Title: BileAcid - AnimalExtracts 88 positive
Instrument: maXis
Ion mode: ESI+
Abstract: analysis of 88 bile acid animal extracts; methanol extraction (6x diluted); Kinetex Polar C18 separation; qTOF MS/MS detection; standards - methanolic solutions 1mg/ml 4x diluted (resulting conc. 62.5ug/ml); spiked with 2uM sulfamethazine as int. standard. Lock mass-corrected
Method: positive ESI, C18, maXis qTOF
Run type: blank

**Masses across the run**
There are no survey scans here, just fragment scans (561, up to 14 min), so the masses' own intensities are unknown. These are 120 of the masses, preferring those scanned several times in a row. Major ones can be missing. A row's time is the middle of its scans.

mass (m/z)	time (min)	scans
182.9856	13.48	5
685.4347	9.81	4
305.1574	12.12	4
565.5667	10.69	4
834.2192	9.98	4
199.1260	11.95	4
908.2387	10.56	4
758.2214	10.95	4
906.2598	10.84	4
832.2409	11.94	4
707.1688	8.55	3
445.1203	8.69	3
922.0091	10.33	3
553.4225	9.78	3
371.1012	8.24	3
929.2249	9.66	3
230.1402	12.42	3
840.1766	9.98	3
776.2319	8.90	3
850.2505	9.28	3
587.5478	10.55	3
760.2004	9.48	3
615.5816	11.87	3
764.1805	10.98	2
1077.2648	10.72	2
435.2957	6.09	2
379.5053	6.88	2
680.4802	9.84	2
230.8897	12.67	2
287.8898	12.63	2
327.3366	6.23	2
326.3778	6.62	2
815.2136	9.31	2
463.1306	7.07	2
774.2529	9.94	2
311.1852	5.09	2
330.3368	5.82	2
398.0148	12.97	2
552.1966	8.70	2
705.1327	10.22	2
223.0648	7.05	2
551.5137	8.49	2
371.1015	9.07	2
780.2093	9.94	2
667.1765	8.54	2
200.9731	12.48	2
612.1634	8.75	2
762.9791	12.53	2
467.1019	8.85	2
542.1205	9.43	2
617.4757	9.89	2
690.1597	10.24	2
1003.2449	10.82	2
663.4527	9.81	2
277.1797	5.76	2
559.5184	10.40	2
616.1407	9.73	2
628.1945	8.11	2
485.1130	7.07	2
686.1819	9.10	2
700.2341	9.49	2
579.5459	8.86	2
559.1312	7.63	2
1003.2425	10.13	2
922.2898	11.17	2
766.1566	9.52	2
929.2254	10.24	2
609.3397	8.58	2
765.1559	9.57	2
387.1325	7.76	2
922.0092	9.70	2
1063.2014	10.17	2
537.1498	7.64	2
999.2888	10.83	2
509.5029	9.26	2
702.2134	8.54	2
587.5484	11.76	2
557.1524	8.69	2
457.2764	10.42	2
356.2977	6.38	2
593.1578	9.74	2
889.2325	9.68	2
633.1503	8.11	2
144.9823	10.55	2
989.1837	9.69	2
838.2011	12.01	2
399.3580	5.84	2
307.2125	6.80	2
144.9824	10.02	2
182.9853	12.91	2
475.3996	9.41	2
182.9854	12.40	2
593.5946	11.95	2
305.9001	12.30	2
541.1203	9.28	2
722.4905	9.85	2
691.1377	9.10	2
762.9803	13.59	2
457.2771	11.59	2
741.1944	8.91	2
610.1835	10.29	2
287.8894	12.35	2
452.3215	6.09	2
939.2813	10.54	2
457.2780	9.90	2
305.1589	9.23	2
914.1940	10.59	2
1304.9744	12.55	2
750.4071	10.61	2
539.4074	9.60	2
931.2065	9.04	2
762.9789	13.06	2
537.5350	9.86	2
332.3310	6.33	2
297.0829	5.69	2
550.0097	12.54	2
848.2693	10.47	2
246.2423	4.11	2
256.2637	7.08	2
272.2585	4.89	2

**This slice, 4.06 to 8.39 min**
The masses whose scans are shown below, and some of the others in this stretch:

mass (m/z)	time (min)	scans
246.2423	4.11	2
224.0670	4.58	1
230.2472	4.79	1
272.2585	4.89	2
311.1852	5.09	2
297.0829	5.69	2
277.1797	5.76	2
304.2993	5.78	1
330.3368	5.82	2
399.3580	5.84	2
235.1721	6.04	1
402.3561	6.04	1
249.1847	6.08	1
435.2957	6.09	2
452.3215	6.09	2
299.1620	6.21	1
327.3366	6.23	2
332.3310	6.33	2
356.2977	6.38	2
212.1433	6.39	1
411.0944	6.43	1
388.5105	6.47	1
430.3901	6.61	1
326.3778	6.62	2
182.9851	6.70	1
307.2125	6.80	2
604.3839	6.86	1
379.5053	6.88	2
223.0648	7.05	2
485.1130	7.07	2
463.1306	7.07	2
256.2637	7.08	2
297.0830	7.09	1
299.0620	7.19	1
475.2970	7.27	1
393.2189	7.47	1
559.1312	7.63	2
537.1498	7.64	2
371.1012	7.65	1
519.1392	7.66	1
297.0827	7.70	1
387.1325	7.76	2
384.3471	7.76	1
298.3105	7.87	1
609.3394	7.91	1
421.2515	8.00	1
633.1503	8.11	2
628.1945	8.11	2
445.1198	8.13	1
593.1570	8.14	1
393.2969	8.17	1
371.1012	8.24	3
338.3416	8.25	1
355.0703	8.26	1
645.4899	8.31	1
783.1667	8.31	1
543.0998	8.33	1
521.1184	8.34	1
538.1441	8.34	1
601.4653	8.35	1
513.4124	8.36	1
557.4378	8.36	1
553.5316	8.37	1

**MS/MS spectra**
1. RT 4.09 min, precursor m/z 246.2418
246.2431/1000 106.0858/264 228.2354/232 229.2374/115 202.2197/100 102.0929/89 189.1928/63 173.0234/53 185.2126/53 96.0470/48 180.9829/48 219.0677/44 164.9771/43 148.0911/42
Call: Best ion formula, uncertain: C14H32NO2+. A better scan would help confirm this.

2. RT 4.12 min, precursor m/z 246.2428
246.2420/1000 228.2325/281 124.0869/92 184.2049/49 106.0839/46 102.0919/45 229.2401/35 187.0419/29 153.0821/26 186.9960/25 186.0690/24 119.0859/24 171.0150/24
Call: Mass differences fit H2O to 228.2325. The ion is C14H32NO2+. A better scan would help confirm this.

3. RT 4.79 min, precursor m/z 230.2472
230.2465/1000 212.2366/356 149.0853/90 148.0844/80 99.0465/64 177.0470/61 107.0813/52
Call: Mass differences fit H2O to 212.2366. Best ion formula, uncertain: C14H32NO+.
Possible structures for C14H31NO [M+H]+ (probability): 12-(dimethylamino)dodecan-6-ol, CCCCCC(O)CCCCCCN(C)C, p=14%; 14-aminotetradecan-1-ol, NCCCCCCCCCCCCCCO, p=8%; not listed, p=78%

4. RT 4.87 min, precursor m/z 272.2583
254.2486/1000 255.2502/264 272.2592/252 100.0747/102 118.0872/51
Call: Mass differences fit H2O to 254.2486. Formula candidates: C16H34NO2+, score 0.88. If right, neutral C16H33NO2, [M+H]+.

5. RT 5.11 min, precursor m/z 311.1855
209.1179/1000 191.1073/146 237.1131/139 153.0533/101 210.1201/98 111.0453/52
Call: Best ion formula, uncertain: C17H27O5+. This spectrum alone may not be enough to confirm it.

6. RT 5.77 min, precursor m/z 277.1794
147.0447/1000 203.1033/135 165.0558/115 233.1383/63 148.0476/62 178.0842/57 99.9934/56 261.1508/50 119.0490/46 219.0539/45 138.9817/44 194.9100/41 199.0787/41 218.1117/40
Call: Best ion formula, uncertain: C17H25O3+. This spectrum alone may not be enough to confirm it.

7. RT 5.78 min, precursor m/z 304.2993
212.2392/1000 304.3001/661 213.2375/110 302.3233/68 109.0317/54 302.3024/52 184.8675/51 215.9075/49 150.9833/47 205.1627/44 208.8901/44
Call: [M]+ of C21H38N; a weak lead is Benzododecinium, CCCCCCCCCCCC[N+](C)(C)Cc1ccccc1 or something close to it.

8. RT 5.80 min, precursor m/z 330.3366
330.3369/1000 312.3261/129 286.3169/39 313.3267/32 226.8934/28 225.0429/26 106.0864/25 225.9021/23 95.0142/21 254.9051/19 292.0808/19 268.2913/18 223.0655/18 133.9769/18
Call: Mass differences fit H2O to 312.3261. Assigned product ions: 312.3261 C20H42NO+, 106.0864 C4H12NO2+. The ion is C20H44NO2+.

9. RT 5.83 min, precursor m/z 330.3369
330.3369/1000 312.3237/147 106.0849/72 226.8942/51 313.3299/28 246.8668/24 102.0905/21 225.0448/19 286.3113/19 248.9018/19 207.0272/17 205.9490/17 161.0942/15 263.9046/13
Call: Best ion formula, uncertain: C20H44NO2+.

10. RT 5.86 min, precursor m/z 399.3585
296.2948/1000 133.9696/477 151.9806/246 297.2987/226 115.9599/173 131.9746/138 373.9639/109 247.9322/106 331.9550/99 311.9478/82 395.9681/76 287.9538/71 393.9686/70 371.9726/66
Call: Likely pendecamaine, CCCCCCCCCCCCCCCC(=O)NCCC[N+](C)(C)CC(=O)[O-] or a close isomer (C23H46N2O3, [M+H]+). Some main peaks are unassigned, so the spectrum may be mixed.

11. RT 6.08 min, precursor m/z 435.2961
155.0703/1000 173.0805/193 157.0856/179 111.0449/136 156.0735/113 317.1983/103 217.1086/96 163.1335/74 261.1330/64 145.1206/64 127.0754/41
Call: Likely Bis[2-(2-butoxyethoxy)ethyl] hexandioate, CCCCOCCOCCOC(=O)CCCCC(=O)OCCOCCOCCCC (C22H42O8, [M+H]+).
Possible structures for C22H42O8 [M+H]+ (probability): Bis[2-(2-butoxyethoxy)ethyl] hexandioate, CCCCOCCOCCOC(=O)CCCCC(=O)OCCOCCOCCCC, p=73%; bis[2-[2-(2-methylpropoxy)ethoxy]ethyl] hexanedioate, CC(C)COCCOCCOC(=O)CCCCC(=O)OCCOCCOCC(C)C, p=5%; not listed, p=22%

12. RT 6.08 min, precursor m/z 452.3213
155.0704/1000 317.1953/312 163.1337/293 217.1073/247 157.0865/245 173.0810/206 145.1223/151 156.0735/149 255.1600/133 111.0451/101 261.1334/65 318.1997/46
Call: Elutes with scan 11, and together they fit one molecule, C22H42O8, as [M+H]+ there and [M+NH4]+ here. Likely Bis[2-(2-butoxyethoxy)ethyl] hexandioate, CCCCOCCOCCOC(=O)CCCCC(=O)OCCOCCOCCCC (C22H42O8, [M+NH4]+).
Possible structures for C22H42O8 [M+NH4]+ (probability): Bis[2-(2-butoxyethoxy)ethyl] hexandioate, CCCCOCCOCCOC(=O)CCCCC(=O)OCCOCCOCCCC, p=70%; bis[2-[2-(2-methylpropoxy)ethoxy]ethyl] hexanedioate, CC(C)COCCOCCOC(=O)CCCCC(=O)OCCOCCOCC(C)C, p=7%; bis[2-(2-butoxyethoxy)ethyl] 3-methylpentanedioate, CCCCOCCOCCOC(=O)CC(C)CC(=O)OCCOCCOCCCC, p=3%; not listed, p=20%

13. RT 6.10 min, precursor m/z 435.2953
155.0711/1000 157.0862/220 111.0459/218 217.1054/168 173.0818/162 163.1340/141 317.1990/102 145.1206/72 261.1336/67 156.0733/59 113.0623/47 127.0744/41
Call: [M+H]+ of C22H42O8; a weak lead is Bis[2-(2-butoxyethoxy)ethyl] hexandioate, CCCCOCCOCCOC(=O)CCCCC(=O)OCCOCCOCCCC or something close to it. Another ion of the same compound would help confirm this.

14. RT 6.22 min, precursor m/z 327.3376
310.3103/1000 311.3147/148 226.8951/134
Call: Mass differences fit NH3 to 310.3103. [M+H]+ of C20H42N2O; a weak lead is palmitoylputrescine, CCCCCCCCCCCCCCCC(=O)NCCCCN or something close to it.

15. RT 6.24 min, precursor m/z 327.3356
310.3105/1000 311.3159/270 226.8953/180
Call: Formula candidates: C20H43N2O+, score 0.32.

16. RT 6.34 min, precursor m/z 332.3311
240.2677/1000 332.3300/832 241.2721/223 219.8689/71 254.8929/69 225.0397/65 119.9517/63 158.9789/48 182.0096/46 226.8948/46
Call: [M]+ of C23H42N; a weak lead is Benzyl-dimethyl-tetradecylammonium, CCCCCCCCCCCCCC[N+](C)(C)Cc1ccccc1 or something close to it. Class: Benzene and substituted derivatives.

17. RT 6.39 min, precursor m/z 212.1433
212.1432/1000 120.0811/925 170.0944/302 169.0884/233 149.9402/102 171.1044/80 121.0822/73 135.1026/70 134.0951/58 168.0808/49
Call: Best ion formula, uncertain: C15H18N+. This spectrum alone may not be enough to confirm it.
Possible structures for C15H17N [M+H]+ (probability): N-phenyl-4-propan-2-ylaniline, CC(C)c1ccc(Nc2ccccc2)cc1, p=39%; not listed, p=61%

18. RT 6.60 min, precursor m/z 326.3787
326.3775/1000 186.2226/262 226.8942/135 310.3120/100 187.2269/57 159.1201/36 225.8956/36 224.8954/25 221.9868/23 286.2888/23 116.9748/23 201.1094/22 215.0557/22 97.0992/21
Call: Best ion formula, uncertain: C22H48N+.

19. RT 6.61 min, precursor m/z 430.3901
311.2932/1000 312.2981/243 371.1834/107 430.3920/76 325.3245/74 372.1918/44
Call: Best ion formula, uncertain: C25H52NO4+. A better scan would help confirm this.
Possible structures (probability): bis(2-hydroxyethyl)-methyl-(2-octadecanoyloxyethyl)azanium, CCCCCCCCCCCCCCCCCC(=O)OCC[N+](C)(CCO)CCO as [M]+, p=49%; 2-(2-prop-2-enoxyethoxy)ethyl octadecanoate, C=CCOCCOCCOC(=O)CCCCCCCCCCCCCCCCC as [M+NH4]+, p=3%; 2-[2-[2-(methylamino)ethoxy]ethoxy]ethyl octadecanoate, CCCCCCCCCCCCCCCCCC(=O)OCCOCCOCCNC as [M+H]+, p=3%; not listed, p=45%

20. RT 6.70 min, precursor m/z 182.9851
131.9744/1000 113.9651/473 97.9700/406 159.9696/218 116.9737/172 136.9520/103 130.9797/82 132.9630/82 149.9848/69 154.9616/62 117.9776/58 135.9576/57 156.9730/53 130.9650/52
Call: Likely inorganic or metal-containing ion.

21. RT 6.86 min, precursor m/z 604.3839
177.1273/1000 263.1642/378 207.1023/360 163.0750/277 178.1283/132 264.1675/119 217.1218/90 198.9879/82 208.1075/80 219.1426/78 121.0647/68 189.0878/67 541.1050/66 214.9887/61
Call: Likely Cc1cc(CCC(=O)OCCOCCOCCOC(=O)CCc2cc(C)c(O)c(C(C)(C)C)c2)cc(C(C)(C)C)c1O (C34H50O8, [M+NH4]+).
Possible structures for C34H50O8 [M+NH4]+ (probability): Cc1cc(CCC(=O)OCCOCCOCCOC(=O)CCc2cc(C)c(O)c(C(C)(C)C)c2)cc(C(C)(C)C)c1O, p=81%; not listed, p=19%

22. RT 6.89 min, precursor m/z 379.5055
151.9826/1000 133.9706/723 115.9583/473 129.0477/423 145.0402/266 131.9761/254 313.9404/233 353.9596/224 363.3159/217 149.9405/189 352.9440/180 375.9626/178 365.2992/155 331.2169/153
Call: Likely inorganic or metal-containing ion.

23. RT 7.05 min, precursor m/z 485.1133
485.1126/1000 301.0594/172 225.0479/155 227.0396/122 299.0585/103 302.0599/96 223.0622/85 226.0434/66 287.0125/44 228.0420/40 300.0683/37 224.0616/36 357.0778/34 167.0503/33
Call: Best ion formula, uncertain: C23H21F3N2NaO3S+. Another ion of the same compound would help confirm this.

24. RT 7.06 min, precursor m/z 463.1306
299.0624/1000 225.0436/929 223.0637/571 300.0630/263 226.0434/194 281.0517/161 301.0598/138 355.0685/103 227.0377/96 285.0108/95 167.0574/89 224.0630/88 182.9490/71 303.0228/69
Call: Unassigned.

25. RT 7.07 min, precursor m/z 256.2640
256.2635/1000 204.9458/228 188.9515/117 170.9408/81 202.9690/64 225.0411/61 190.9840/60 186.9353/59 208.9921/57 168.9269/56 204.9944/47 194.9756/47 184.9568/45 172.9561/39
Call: Best ion formula, uncertain: C16H34NO+. A better scan would help confirm this.

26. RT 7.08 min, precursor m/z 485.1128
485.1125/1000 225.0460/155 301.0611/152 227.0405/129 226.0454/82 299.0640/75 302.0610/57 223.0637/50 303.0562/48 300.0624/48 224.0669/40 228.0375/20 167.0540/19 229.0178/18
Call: Likely siloxane background ion.

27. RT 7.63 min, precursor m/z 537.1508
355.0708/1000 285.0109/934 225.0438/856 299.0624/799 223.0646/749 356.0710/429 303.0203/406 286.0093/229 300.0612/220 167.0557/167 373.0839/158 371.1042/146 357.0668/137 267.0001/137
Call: Likely siloxane background ion.

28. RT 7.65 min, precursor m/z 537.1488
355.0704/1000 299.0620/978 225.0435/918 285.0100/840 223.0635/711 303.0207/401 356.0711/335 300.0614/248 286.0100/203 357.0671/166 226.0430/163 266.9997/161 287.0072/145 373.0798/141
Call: Likely siloxane background ion.

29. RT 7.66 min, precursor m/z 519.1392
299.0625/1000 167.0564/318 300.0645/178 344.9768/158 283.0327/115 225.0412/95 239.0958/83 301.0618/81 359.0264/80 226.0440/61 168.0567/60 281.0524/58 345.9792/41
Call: Likely siloxane background ion.

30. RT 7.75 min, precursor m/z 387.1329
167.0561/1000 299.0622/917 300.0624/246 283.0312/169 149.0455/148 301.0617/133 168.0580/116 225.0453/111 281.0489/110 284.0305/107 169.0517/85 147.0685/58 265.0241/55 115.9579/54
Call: Small ions: 167.0561 C6H7N4O2+, 149.0455 C6H5N4O+.

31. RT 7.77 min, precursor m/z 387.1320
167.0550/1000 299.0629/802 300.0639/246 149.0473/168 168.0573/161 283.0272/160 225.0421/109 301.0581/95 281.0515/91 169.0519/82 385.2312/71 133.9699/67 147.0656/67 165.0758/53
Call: Likely siloxane background ion.

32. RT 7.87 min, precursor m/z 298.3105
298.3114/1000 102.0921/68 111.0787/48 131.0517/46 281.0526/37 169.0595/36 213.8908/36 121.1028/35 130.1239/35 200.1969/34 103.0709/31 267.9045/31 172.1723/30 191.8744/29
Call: C19H40NO+; most likely C19H39NO as [M+H]+. No structure assigned.

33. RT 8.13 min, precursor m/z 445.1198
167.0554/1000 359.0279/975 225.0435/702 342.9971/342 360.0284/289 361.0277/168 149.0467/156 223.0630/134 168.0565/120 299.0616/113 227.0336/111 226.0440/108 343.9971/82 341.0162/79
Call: Likely siloxane background ion.

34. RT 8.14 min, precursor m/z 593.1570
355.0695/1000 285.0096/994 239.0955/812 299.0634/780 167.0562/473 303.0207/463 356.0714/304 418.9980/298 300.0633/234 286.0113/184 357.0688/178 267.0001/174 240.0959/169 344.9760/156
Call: Likely siloxane background ion.

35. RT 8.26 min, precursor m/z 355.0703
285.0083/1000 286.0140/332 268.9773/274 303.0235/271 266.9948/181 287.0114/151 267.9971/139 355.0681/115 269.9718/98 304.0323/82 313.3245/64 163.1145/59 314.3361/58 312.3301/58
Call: Likely siloxane background ion.

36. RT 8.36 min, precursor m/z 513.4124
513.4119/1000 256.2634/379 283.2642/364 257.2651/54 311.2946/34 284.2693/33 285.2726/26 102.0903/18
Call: No annotation.

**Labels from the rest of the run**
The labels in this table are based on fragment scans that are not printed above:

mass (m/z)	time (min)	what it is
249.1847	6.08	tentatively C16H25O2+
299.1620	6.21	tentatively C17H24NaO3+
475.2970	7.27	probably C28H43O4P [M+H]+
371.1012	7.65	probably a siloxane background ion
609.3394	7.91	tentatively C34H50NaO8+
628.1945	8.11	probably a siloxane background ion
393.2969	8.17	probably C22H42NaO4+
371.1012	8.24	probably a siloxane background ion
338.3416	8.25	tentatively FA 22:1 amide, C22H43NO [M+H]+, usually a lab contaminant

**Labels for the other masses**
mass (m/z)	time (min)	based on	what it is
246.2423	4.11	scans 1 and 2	tentatively C14H32NO2+
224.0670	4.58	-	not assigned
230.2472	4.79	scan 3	tentatively C14H32NO+
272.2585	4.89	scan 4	not assigned
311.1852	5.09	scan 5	tentatively C17H27O5+
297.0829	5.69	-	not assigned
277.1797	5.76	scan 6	tentatively C17H25O3+
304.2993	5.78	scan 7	tentatively Benzododecinium or an isomer, C21H38N [M]+, usually a lab contaminant
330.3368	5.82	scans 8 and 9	probably C20H44NO2+
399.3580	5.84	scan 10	likely pendecamaine or an isomer, C23H46N2O3 [M+H]+ (the spectrum may be mixed), usually a lab contaminant
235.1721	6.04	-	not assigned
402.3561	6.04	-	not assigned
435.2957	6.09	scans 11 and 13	likely Bis[2-(2-butoxyethoxy)ethyl] hexandioate, C22H42O8 [M+H]+, usually a lab contaminant
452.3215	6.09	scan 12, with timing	probably [M+NH4]+ of the molecule that gives 435.2957 (likely Bis[2-(2-butoxyethoxy)ethyl] hexandioate), usually a lab contaminant
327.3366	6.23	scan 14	tentatively palmitoylputrescine or an isomer, C20H42N2O [M+H]+
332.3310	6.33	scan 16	tentatively Benzyl-dimethyl-tetradecylammonium or an isomer, C23H42N [M]+, usually a lab contaminant
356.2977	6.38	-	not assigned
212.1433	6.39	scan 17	tentatively C15H18N+
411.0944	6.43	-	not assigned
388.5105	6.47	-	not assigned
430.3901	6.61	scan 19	tentatively C25H52NO4+
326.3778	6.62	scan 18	tentatively C22H48N+
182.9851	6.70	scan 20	probably an inorganic or metal-containing ion
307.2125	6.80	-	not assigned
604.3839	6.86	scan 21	likely Cc1cc(CCC(=O)OCCOCCOCCOC(=O)CCc2cc(C)c(O)c(C(C)(C)C)c2)cc(C(C)(C)C)c1O, C34H50O8 [M+NH4]+, usually a lab contaminant
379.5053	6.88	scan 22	probably an inorganic or metal-containing ion
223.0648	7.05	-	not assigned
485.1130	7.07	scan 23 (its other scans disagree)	tentatively C23H21F3N2NaO3S+
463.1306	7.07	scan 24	not assigned
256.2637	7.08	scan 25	tentatively C16H34NO+
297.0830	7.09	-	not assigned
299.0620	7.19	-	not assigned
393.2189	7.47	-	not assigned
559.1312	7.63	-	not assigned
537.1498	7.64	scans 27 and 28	probably a siloxane background ion
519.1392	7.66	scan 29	probably a siloxane background ion
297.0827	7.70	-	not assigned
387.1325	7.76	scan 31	probably a siloxane background ion
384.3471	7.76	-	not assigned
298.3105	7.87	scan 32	probably C19H39NO [M+H]+
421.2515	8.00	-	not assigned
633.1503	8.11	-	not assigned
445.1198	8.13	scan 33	probably a siloxane background ion
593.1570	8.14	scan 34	probably a siloxane background ion
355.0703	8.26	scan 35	probably a siloxane background ion
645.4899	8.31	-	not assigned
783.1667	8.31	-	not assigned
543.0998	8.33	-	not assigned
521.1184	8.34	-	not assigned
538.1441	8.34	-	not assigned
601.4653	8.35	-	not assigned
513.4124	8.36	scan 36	not assigned
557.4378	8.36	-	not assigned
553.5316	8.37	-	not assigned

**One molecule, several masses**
- At 6.09 min, 2 masses probably come from one molecule, likely Bis[2-(2-butoxyethoxy)ethyl] hexandioate (C22H42O8), usually a lab contaminant: 435.2957 [M+H]+ and 452.3215 [M+NH4]+.